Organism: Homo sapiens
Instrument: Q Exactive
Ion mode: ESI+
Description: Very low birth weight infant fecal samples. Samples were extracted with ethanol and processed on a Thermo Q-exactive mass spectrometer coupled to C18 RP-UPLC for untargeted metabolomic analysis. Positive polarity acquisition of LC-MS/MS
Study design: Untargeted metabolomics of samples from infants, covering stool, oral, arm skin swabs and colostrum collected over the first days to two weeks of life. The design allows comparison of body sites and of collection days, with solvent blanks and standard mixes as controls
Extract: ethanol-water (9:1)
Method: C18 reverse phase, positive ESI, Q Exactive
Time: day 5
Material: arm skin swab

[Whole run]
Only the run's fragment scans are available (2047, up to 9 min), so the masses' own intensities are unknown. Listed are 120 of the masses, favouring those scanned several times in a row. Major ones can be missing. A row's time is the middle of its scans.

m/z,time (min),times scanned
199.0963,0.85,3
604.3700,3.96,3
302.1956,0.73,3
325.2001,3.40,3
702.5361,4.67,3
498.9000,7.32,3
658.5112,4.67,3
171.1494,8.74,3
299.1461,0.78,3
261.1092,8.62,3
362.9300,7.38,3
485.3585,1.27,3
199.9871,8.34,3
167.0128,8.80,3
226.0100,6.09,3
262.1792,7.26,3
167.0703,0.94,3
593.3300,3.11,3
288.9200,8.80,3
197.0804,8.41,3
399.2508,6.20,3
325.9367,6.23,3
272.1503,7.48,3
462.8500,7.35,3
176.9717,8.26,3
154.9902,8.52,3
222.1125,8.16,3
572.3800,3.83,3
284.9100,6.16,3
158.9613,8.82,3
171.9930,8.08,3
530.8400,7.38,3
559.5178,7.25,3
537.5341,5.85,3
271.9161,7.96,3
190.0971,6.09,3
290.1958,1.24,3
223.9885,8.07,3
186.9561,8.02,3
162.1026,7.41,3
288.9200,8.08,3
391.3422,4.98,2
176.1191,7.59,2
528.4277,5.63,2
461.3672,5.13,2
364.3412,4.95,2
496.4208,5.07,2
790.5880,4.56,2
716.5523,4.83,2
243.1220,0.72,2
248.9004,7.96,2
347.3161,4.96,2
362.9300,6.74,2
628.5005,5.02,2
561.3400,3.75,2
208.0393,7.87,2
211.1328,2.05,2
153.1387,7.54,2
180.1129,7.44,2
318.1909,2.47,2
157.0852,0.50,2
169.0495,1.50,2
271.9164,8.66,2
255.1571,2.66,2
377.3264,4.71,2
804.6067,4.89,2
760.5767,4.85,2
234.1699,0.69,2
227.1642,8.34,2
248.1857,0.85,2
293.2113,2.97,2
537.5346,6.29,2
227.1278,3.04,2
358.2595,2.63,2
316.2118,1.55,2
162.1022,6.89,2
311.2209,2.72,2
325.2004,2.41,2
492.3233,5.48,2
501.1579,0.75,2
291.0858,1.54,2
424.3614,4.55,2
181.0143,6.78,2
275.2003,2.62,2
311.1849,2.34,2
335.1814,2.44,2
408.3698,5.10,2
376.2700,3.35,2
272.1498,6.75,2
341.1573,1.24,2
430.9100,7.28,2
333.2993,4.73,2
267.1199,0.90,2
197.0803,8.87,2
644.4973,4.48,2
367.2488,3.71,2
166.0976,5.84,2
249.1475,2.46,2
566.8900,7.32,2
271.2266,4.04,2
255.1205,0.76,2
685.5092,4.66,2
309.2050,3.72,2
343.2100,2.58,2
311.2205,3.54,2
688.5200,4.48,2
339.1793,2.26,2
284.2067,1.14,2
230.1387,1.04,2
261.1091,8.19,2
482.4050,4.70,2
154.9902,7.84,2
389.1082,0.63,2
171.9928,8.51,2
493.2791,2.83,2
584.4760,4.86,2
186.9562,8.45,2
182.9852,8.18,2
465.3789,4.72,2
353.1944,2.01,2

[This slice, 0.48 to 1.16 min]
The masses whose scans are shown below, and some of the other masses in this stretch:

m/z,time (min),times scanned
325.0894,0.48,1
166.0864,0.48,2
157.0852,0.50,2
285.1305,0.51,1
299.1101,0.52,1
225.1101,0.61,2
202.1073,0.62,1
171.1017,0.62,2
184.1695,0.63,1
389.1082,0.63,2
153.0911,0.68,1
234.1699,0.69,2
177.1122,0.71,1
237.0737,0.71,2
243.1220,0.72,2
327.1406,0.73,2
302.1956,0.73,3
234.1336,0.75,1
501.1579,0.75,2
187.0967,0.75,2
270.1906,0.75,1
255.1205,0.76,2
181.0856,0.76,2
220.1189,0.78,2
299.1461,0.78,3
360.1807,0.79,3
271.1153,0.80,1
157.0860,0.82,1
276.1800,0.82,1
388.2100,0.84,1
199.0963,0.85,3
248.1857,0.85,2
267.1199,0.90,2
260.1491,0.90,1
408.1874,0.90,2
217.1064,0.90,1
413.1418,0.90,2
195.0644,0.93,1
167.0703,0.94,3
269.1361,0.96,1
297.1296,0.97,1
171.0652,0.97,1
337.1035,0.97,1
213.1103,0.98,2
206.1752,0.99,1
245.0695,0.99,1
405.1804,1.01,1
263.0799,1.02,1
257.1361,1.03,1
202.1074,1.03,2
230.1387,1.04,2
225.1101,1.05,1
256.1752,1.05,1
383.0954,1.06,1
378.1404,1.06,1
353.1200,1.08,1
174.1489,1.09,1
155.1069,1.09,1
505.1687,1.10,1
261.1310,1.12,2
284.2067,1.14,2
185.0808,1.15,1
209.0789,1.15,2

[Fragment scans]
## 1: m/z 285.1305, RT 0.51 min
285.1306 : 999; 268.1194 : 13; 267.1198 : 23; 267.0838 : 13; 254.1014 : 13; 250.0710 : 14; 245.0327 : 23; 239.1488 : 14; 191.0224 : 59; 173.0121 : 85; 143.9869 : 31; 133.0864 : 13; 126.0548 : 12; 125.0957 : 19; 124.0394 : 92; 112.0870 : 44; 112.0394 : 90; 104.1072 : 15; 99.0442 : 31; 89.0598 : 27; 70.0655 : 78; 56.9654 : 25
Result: Reads as calcium adduct ion (CaC12H25N2OS+).

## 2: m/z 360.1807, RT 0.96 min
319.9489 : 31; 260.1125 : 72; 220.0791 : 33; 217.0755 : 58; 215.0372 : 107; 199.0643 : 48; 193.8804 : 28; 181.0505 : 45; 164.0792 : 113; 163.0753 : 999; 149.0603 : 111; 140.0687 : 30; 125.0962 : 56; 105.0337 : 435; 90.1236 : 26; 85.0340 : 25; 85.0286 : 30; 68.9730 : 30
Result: [M+NH4]+ of C20H22O5; best candidate, uncertain: Di(propylene glycol) dibenzoate, CC(COCC(C)OC(=O)c1ccccc1)OC(=O)c1ccccc1. Likely class: Benzene and substituted derivatives.
Candidates for C20H22O5 [M+NH4]+, with the chance of each: Di(propylene glycol) dibenzoate, CC(COCC(C)OC(=O)c1ccccc1)OC(=O)c1ccccc1: 60% | 2-(2-benzoyloxypropoxy)propyl benzoate, CC(COC(=O)c1ccccc1)OCC(C)OC(=O)c1ccccc1: 14% | 2-(1-benzoyloxypropan-2-yloxy)propyl benzoate, CC(COC(=O)c1ccccc1)OC(C)COC(=O)c1ccccc1: 6% | 3-(3-benzoyloxypropoxy)propyl benzoate, O=C(OCCCOCCCOC(=O)c1ccccc1)c1ccccc1: 4% | something else: 16%
Annotated peaks: 105.0337 C7H5O+ | 149.0603 C9H9O2+ | 163.0753 C10H11O2+ (C10H15NO3 lost) | 181.0505 C9H9O4+ (C11H17NO lost)

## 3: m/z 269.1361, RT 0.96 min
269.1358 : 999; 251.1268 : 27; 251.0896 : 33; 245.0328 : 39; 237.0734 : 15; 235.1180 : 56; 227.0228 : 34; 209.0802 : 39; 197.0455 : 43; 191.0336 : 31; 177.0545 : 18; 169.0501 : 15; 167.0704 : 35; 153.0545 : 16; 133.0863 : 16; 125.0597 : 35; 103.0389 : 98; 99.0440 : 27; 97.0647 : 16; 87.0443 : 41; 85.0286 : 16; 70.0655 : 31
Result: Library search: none. Formula: undetermined. Mass differences fit H2O to 251.1268. Low-mass fragments fit 133.0863 C6H13O3+, 103.0389 C4H7O3+, 87.0443 C4H7O2+, 85.0286 C4H5O2+, 70.0655 C4H8N+.

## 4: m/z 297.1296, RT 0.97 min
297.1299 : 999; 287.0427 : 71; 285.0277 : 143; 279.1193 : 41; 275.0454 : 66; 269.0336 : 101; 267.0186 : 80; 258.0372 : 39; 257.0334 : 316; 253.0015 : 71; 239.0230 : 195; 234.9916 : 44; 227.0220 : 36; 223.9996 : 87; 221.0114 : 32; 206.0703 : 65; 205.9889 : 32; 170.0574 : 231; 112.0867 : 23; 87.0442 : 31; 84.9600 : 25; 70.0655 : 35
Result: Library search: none. Formula: undetermined. Mass differences fit H2O to 279.1193. Low-mass fragments fit 112.0867 C5H10N3+, 87.0442 C4H7O2+, 70.0655 C4H8N+.

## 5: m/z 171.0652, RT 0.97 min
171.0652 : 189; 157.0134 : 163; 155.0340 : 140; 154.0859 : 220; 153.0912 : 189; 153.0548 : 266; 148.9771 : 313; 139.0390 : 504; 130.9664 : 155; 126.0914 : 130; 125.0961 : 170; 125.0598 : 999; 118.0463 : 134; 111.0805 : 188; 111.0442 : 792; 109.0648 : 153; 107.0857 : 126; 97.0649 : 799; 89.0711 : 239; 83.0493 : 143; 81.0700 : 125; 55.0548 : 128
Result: Likely formula C8H10O4 ([M+H]+, ion C8H11O4+).
Annotated peaks: 55.0548 C4H7+ (C4H4O4 lost) | 81.0700 C6H9+ (C2H2O4 lost) | 83.0493 C5H7O+ (C3H4O3 lost) | 97.0649 C6H9O+ (C2H2O3 lost) | 109.0648 C7H9O+ (CH2O3 lost) | 111.0442 C6H7O2+ (C2H4O2 lost) | 125.0598 C7H9O2+ (CH2O2 lost) | 139.0390 C7H7O3+ (CH4O lost) | 153.0548 C8H9O3+ (H2O lost) | 155.0340 C7H7O4+ (CH4 lost) | 171.0652 precursor

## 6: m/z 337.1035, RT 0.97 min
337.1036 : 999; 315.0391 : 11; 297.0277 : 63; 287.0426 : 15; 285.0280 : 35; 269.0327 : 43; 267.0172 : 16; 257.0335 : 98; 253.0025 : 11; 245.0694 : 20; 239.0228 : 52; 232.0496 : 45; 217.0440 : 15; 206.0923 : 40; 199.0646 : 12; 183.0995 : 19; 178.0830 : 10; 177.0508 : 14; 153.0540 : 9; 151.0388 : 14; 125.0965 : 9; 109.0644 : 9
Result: Best ion formula, uncertain: C18H18NaO5+. A better scan would help confirm this.

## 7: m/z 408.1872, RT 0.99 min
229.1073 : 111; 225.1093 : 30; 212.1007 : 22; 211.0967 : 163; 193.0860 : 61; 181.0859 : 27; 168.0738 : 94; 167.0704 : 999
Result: [M+NH4]+ of C17H26O10; a weak lead is COc1cc(CC(O)CO)cc(OC)c1OC1OC(CO)C(O)C(O)C1O or something close to it.
Annotated peaks: 167.0704 C9H11O3+ | 193.0860 C11H13O3+ | 211.0967 C11H15O4+ (C6H15NO6 lost) | 229.1073 C11H17O5+ (C6H13NO5 lost)

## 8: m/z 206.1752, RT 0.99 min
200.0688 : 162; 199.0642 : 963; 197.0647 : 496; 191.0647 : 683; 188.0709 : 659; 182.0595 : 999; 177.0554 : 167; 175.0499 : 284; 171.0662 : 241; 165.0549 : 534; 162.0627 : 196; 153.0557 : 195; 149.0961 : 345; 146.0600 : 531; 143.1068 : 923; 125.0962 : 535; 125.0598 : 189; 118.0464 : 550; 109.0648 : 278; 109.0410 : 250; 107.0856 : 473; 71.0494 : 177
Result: Likely formula C10H20O3 ([M+NH4]+, ion C10H24NO3+). Some main peaks are unassigned, so the spectrum may be mixed.

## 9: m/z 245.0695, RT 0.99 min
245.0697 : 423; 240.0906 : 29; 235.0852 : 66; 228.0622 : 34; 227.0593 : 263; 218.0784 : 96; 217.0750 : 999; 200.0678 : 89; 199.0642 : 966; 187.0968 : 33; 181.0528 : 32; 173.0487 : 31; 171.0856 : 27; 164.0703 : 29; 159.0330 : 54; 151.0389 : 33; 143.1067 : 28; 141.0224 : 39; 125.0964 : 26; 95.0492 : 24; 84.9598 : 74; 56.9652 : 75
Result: Likely metal adduct ion.

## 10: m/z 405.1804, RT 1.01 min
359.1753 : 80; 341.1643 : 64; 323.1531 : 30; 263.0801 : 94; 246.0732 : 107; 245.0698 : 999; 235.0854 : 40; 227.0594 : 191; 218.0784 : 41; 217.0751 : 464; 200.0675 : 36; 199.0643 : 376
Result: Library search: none. Tentative formulas, best first: C16H29N4O6S+ 0.25.

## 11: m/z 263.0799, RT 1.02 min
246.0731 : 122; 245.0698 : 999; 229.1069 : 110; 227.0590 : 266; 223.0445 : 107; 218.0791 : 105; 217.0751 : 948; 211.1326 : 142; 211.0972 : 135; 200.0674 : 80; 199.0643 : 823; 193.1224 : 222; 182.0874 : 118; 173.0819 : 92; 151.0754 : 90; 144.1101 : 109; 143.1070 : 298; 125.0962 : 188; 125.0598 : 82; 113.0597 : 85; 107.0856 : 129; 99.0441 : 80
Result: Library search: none. Tentative formulas, best first: C9H21KO4P+ 0.73; C10H16ClN2O4+ 0.11. Top candidate: [M+K]+ of C9H21O4P. Assuming C9H21KO4P+: assigned product ions: 245.0698 C9H19KO3P+, 107.0856 C8H11+. Mass differences fit H2O to 245.0698, 2 H2O to 227.0590, CH2O2 to 217.0751, CH2O2 + H2O to 199.0643.

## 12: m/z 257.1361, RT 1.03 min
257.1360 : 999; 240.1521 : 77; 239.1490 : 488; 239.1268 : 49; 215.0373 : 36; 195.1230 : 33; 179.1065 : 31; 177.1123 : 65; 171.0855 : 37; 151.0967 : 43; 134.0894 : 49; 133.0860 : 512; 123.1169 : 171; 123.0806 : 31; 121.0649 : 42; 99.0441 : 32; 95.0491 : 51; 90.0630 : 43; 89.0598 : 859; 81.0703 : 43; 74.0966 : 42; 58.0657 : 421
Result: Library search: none. Formula: undetermined. Low-mass fragments fit 89.0598 C4H9O2+, 81.0703 C6H9+, 58.0657 C3H8N+.

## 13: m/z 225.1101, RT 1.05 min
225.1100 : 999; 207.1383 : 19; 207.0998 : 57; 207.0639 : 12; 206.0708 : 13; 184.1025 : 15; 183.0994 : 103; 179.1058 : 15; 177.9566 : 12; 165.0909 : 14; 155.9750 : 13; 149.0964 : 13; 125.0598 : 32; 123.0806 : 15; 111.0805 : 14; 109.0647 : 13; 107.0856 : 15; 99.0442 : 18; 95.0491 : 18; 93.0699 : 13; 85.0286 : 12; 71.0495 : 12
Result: Likely formula C10H18O4 ([M+Na]+, ion C10H18NaO4+). A better scan would help confirm this.
Annotated peaks: 71.0495 C4H7O+ (C6H11NaO3 lost) | 85.0286 C4H5O2+ (C6H13NaO2 lost) | 93.0699 C7H9+ | 95.0491 C6H7O+ | 99.0442 C5H7O2+ (C5H11NaO2 lost) | 107.0856 C8H11+ | 109.0647 C7H9O+ | 111.0805 C7H11O+ (C3H7NaO3 lost) | 125.0598 C7H9O2+ | 149.0964 C10H13O+ | 165.0909 C10H13O2+ | 183.0994 C8H16NaO3+ (C2H2O lost) | 207.0998 C10H16NaO3+ (H2O lost) | 225.1100 precursor

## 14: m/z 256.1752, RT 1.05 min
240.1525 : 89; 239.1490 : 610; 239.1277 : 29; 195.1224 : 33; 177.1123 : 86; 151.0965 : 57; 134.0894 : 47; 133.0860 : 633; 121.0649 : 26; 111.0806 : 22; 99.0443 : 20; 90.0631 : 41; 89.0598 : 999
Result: [M+NH4]+ of C10H22O6, probably pentaethylene glycol, OCCOCCOCCOCCOCCO. Likely class: Organooxygen compounds.
Candidates for C10H22O6 [M+NH4]+, with the chance of each: pentaethylene glycol, OCCOCCOCCOCCOCCO: 90% | something else: 10%
Annotated peaks: 89.0598 C4H9O2+ (*CCOCCO) | 133.0860 C6H13O3+ (*CCOCCOCCO) | 151.0965 C6H15O4+ (*OCCOCCOCCO) | 177.1123 C8H17O4+ (*CCOCCOCCOCCO) | 239.1490 C10H23O6+ (NH3 lost)

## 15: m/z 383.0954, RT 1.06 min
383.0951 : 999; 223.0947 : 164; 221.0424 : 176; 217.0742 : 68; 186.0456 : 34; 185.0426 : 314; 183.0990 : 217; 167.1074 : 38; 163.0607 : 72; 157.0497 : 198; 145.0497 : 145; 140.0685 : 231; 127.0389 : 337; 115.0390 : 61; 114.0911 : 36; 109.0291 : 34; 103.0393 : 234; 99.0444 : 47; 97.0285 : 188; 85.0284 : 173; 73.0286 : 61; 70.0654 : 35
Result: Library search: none. Formula: undetermined. Mass differences fit C6H10O5 to 221.0424. Low-mass fragments fit 115.0390 C5H7O3+, 109.0291 C6H5O2+, 103.0393 C4H7O3+, 99.0444 C5H7O2+, 85.0284 C4H5O2+, 73.0286 C3H5O2+, 70.0654 C4H8N+.

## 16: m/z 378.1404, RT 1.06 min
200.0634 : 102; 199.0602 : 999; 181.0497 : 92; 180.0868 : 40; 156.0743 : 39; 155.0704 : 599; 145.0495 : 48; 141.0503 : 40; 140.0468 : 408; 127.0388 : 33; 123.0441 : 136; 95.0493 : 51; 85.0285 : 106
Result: Glucosyringic acid, COc1cc(C(=O)O)cc(OC)c1OC1OC(CO)C(O)C(O)C1O or a close isomer (C15H20O10, [M+NH4]+). Likely class: Tannins.
Candidates for C15H20O10 [M+NH4]+, with the chance of each: Glucosyringic acid, COc1cc(C(=O)O)cc(OC)c1OC1OC(CO)C(O)C(O)C1O: 40% | Benzoic acid + 1O, 2MeO, O-Hex, COc1cc(C(=O)OC2OC(CO)C(O)C(O)C2O)cc(OC)c1O: 12% | something else: 48%
Annotated peaks: 85.0285 C4H5O2+ | 95.0493 C6H7O+ | 123.0441 C7H7O2+ | 140.0468 C7H8O3+• | 145.0495 C6H9O4+ | 155.0704 C8H11O3+ | 180.0868 C6H14NO5+ (C9H10O5 lost) | 181.0497 C9H9O4+ (C6H15NO6 lost) | 199.0602 C9H11O5+ (C6H13NO5 lost)

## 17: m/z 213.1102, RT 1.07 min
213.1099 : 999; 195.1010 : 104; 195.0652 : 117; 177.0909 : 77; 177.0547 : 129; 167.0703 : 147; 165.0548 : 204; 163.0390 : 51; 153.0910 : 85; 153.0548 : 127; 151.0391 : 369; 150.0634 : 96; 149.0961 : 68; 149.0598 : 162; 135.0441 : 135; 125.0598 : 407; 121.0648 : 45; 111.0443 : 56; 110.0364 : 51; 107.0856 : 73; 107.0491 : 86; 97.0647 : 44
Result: Best ion formula, uncertain: C9H18NaO4+. This spectrum alone may not be enough to confirm it.

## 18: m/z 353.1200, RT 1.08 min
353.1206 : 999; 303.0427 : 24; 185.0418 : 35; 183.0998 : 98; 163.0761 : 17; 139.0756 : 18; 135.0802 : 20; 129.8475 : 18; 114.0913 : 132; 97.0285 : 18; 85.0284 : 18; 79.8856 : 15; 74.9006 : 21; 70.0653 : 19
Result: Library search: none. Formula: undetermined. Low-mass fragments fit 85.0284 C4H5O2+, 70.0653 C4H8N+.

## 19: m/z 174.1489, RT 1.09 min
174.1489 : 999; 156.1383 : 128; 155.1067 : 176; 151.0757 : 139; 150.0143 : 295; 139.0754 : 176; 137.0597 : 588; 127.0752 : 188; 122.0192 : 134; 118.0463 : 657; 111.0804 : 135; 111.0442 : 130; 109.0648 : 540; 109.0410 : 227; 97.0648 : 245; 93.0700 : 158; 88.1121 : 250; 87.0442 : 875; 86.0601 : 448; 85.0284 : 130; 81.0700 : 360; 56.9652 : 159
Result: Likely formula C9H19NO2 ([M+H]+, ion C9H20NO2+).

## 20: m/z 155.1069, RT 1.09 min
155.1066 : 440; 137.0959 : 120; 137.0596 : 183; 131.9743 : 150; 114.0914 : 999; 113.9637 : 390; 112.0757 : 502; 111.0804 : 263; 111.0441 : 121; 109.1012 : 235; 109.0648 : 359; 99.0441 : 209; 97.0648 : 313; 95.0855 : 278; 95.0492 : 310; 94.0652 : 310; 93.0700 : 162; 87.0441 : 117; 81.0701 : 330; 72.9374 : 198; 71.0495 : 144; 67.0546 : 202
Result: Likely formula C9H14O2 ([M+H]+, ion C9H15O2+).
Annotated peaks: 67.0546 C5H7+ (C4H8O2 lost) | 71.0495 C4H7O+ (C5H8O lost) | 81.0701 C6H9+ (C3H6O2 lost) | 87.0441 C4H7O2+ (C5H8 lost) | 93.0700 C7H9+ (C2H6O2 lost) | 95.0492 C6H7O+ (C3H8O lost) | 95.0855 C7H11+ (C2H4O2 lost) | 97.0648 C6H9O+ (C3H6O lost) | 99.0441 C5H7O2+ (C4H8 lost) | 109.0648 C7H9O+ (C2H6O lost) | 109.1012 C8H13+ (CH2O2 lost) | 111.0441 C6H7O2+ (C3H8 lost) | 111.0804 C7H11O+ (C2H4O lost) | 137.0959 C9H13O+ (H2O lost) | 155.1066 precursor

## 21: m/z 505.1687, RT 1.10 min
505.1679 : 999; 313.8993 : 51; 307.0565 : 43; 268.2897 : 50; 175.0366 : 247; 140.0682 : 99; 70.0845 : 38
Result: Composition C23H30NaO11+; not identified further. A better scan would help confirm this.

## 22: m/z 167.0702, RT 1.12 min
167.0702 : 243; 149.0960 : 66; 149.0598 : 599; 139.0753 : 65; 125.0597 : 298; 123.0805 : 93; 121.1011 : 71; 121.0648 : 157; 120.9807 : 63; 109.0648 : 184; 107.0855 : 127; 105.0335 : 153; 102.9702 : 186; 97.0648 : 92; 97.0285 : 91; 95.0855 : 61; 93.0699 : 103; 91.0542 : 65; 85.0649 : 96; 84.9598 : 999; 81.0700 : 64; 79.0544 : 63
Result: Likely formula C9H10O3 ([M+H]+, ion C9H11O3+).
Candidates for C9H10O3 [M+H]+, with the chance of each: 3-phenyllactic acid, O=C(O)C(O)Cc1ccccc1: 6% | 3-[5-(hydroxymethyl)furan-2-yl]-2-methylprop-2-enal, CC(C=O)=Cc1ccc(CO)o1: 4% | something else: 90%
Annotated peaks: 79.0544 C6H7+ (C3H4O3 lost) | 81.0700 C6H9+ (C3H2O3 lost) | 85.0649 C5H9O+ (C4H2O2 lost) | 91.0542 C7H7+ (C2H4O3 lost) | 93.0699 C7H9+ (C2H2O3 lost) | 95.0855 C7H11+ (C2O3 lost) | 97.0285 C5H5O2+ (C4H6O lost) | 97.0648 C6H9O+ (C3H2O2 lost) | 105.0335 C7H5O+ (C2H6O2 lost) | 109.0648 C7H9O+ (C2H2O2 lost) | 121.0648 C8H9O+ (CH2O2 lost) | 125.0597 C7H9O2+ (C2H2O lost) | 139.0753 C8H11O2+ (CO lost) | 149.0598 C9H9O2+ (H2O lost) | 167.0702 precursor

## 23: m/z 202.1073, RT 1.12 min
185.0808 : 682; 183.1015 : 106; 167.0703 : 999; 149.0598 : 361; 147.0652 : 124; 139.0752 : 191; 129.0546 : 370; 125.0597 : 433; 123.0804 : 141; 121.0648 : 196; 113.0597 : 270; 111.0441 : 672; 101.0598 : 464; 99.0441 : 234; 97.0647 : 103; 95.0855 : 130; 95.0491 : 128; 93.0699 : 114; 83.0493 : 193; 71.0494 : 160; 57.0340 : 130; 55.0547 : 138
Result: Composition C9H16NO4+; not identified further.
Annotated peaks: 55.0547 C4H7+ (C5H9NO4 lost) | 57.0340 C3H5O+ (C6H11NO3 lost) | 71.0494 C4H7O+ (C5H9NO3 lost) | 83.0493 C5H7O+ (C4H9NO3 lost) | 93.0699 C7H9+ (C2H7NO4 lost) | 95.0491 C6H7O+ (C3H9NO3 lost) | 95.0855 C7H11+ (C2H5NO4 lost) | 97.0647 C6H9O+ (C3H7NO3 lost) | 99.0441 C5H7O2+ (C4H9NO2 lost) | 101.0598 C5H9O2+ (C4H7NO2 lost) | 111.0441 C6H7O2+ (C3H9NO2 lost) | 113.0597 C6H9O2+ (C3H7NO2 lost) | 121.0648 C8H9O+ | 125.0597 C7H9O2+ (C2H7NO2 lost) | 129.0546 C6H9O3+ (C3H7NO lost) | 139.0752 C8H11O2+ (CH5NO2 lost) | 147.0652 C6H11O4+ (C3H5N lost) | 149.0598 C9H9O2+ (2 H2O + NH3 lost) | 167.0703 C9H11O3+ (H2O + NH3 lost) | 185.0808 C9H13O4+ (NH3 lost)

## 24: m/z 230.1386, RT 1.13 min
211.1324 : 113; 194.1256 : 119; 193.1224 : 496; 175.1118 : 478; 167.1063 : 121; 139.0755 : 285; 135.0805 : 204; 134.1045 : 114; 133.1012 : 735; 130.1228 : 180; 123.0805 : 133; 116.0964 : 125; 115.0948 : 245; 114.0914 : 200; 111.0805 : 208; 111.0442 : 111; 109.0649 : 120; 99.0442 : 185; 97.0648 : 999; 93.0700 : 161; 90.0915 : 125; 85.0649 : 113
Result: Composition C11H20NO4+; not identified further.
Annotated peaks: 85.0649 C5H9O+ (C6H11NO3 lost) | 93.0700 C7H9+ (C4H11NO4 lost) | 97.0648 C6H9O+ (C5H11NO3 lost) | 99.0442 C5H7O2+ (C6H13NO2 lost) | 109.0649 C7H9O+ (C4H11NO3 lost) | 111.0442 C6H7O2+ (C5H13NO2 lost) | 111.0805 C7H11O+ (C4H9NO3 lost) | 133.1012 C10H13+ | 135.0805 C9H11O+ | 139.0755 C8H11O2+ (C3H9NO2 lost) | 167.1063 C10H15O2+ (CH5NO2 lost)

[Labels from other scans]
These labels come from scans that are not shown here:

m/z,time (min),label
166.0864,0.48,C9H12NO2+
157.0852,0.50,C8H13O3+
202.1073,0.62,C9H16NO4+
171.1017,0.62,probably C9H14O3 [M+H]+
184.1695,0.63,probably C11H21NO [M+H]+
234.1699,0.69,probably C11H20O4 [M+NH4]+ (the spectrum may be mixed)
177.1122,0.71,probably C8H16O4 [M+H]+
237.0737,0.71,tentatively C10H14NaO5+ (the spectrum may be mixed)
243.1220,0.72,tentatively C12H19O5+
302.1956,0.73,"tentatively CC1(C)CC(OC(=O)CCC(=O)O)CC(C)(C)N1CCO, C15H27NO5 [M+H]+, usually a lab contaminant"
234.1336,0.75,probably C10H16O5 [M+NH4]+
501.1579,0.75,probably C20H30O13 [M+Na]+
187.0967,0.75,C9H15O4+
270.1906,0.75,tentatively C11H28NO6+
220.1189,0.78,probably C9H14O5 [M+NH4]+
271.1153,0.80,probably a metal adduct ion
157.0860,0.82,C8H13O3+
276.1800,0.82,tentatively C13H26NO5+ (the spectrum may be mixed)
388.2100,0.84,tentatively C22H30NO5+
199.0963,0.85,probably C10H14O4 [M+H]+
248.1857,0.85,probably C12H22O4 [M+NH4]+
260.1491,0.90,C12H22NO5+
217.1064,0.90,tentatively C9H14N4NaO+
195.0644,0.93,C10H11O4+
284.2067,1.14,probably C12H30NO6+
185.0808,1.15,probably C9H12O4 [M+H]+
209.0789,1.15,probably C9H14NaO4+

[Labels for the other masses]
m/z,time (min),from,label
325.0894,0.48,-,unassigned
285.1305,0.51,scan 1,probably a calcium adduct ion
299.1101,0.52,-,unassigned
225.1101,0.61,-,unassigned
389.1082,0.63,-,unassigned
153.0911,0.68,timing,probably [M+H-H2O]+ of the molecule that gives 171.1017 (C9H14O3)
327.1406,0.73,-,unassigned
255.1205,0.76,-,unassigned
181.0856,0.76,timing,probably [M+H-2H2O]+ of the molecule that gives 234.1336 (C10H16O5)
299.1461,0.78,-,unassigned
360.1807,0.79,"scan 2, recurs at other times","tentatively Di(propylene glycol) dibenzoate, C20H22O5 [M+NH4]+, usually a lab contaminant (perhaps background, or a peak's tail)"
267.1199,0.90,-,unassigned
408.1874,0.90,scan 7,"tentatively COc1cc(CC(O)CO)cc(OC)c1OC1OC(CO)C(O)C(O)C1O or an isomer, C17H26O10 [M+NH4]+"
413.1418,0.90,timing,probably [M+Na]+ of the molecule that gives 408.1874 (tentatively COc1cc(CC(O)CO)cc(OC)c1OC1OC(CO)C(O)C(O)C1O or an isomer)
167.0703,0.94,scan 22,probably C9H10O3 [M+H]+
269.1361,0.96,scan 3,unassigned
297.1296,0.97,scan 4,unassigned
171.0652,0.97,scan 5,probably C8H10O4 [M+H]+
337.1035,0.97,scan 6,tentatively C18H18NaO5+
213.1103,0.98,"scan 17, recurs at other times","tentatively C9H18NaO4+ (perhaps background, or a peak's tail)"
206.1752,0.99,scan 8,probably C10H20O3 [M+NH4]+ (the spectrum may be mixed)
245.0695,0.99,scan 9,probably a metal adduct ion
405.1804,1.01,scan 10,unassigned
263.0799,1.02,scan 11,unassigned
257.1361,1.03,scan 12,unassigned
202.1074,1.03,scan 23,C9H16NO4+
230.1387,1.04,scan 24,C11H20NO4+
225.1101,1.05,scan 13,probably C10H18O4 [M+Na]+
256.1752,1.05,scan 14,"likely pentaethylene glycol, C10H22O6 [M+NH4]+, usually a lab contaminant"
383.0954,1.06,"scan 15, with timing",probably [M+Na]+ of the molecule that gives 378.1404 (Glucosyringic acid or an isomer)
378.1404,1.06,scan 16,"Glucosyringic acid or an isomer, C15H20O10 [M+NH4]+"
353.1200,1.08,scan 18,unassigned
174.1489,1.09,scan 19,probably C9H19NO2 [M+H]+
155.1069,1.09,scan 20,probably C9H14O2 [M+H]+
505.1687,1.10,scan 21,probably C23H30NaO11+
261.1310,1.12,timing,"probably [M+Na]+ of the molecule that gives 256.1752 (likely pentaethylene glycol), usually a lab contaminant"

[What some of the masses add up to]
- At 0.62 min, 2 masses probably come from one molecule, C9H14O3: 171.1017 [M+H]+ and 153.0911 [M+H-H2O]+.
- At 0.75 min, 2 masses probably come from one molecule, C10H16O5: 234.1336 [M+NH4]+ and 181.0856 [M+H-2H2O]+.
- At 0.90 min, 2 masses probably come from one molecule, tentatively COc1cc(CC(O)CO)cc(OC)c1OC1OC(CO)C(O)C(O)C1O or an isomer (C17H26O10): 408.1874 [M+NH4]+ and 413.1418 [M+Na]+.
- At 1.05 min, 2 masses probably come from one molecule, likely pentaethylene glycol (C10H22O6), usually a lab contaminant: 256.1752 [M+NH4]+ and 261.1310 [M+Na]+.
- At 1.06 min, 2 masses probably come from one molecule, Glucosyringic acid or an isomer (C15H20O10): 378.1404 [M+NH4]+ and 383.0954 [M+Na]+.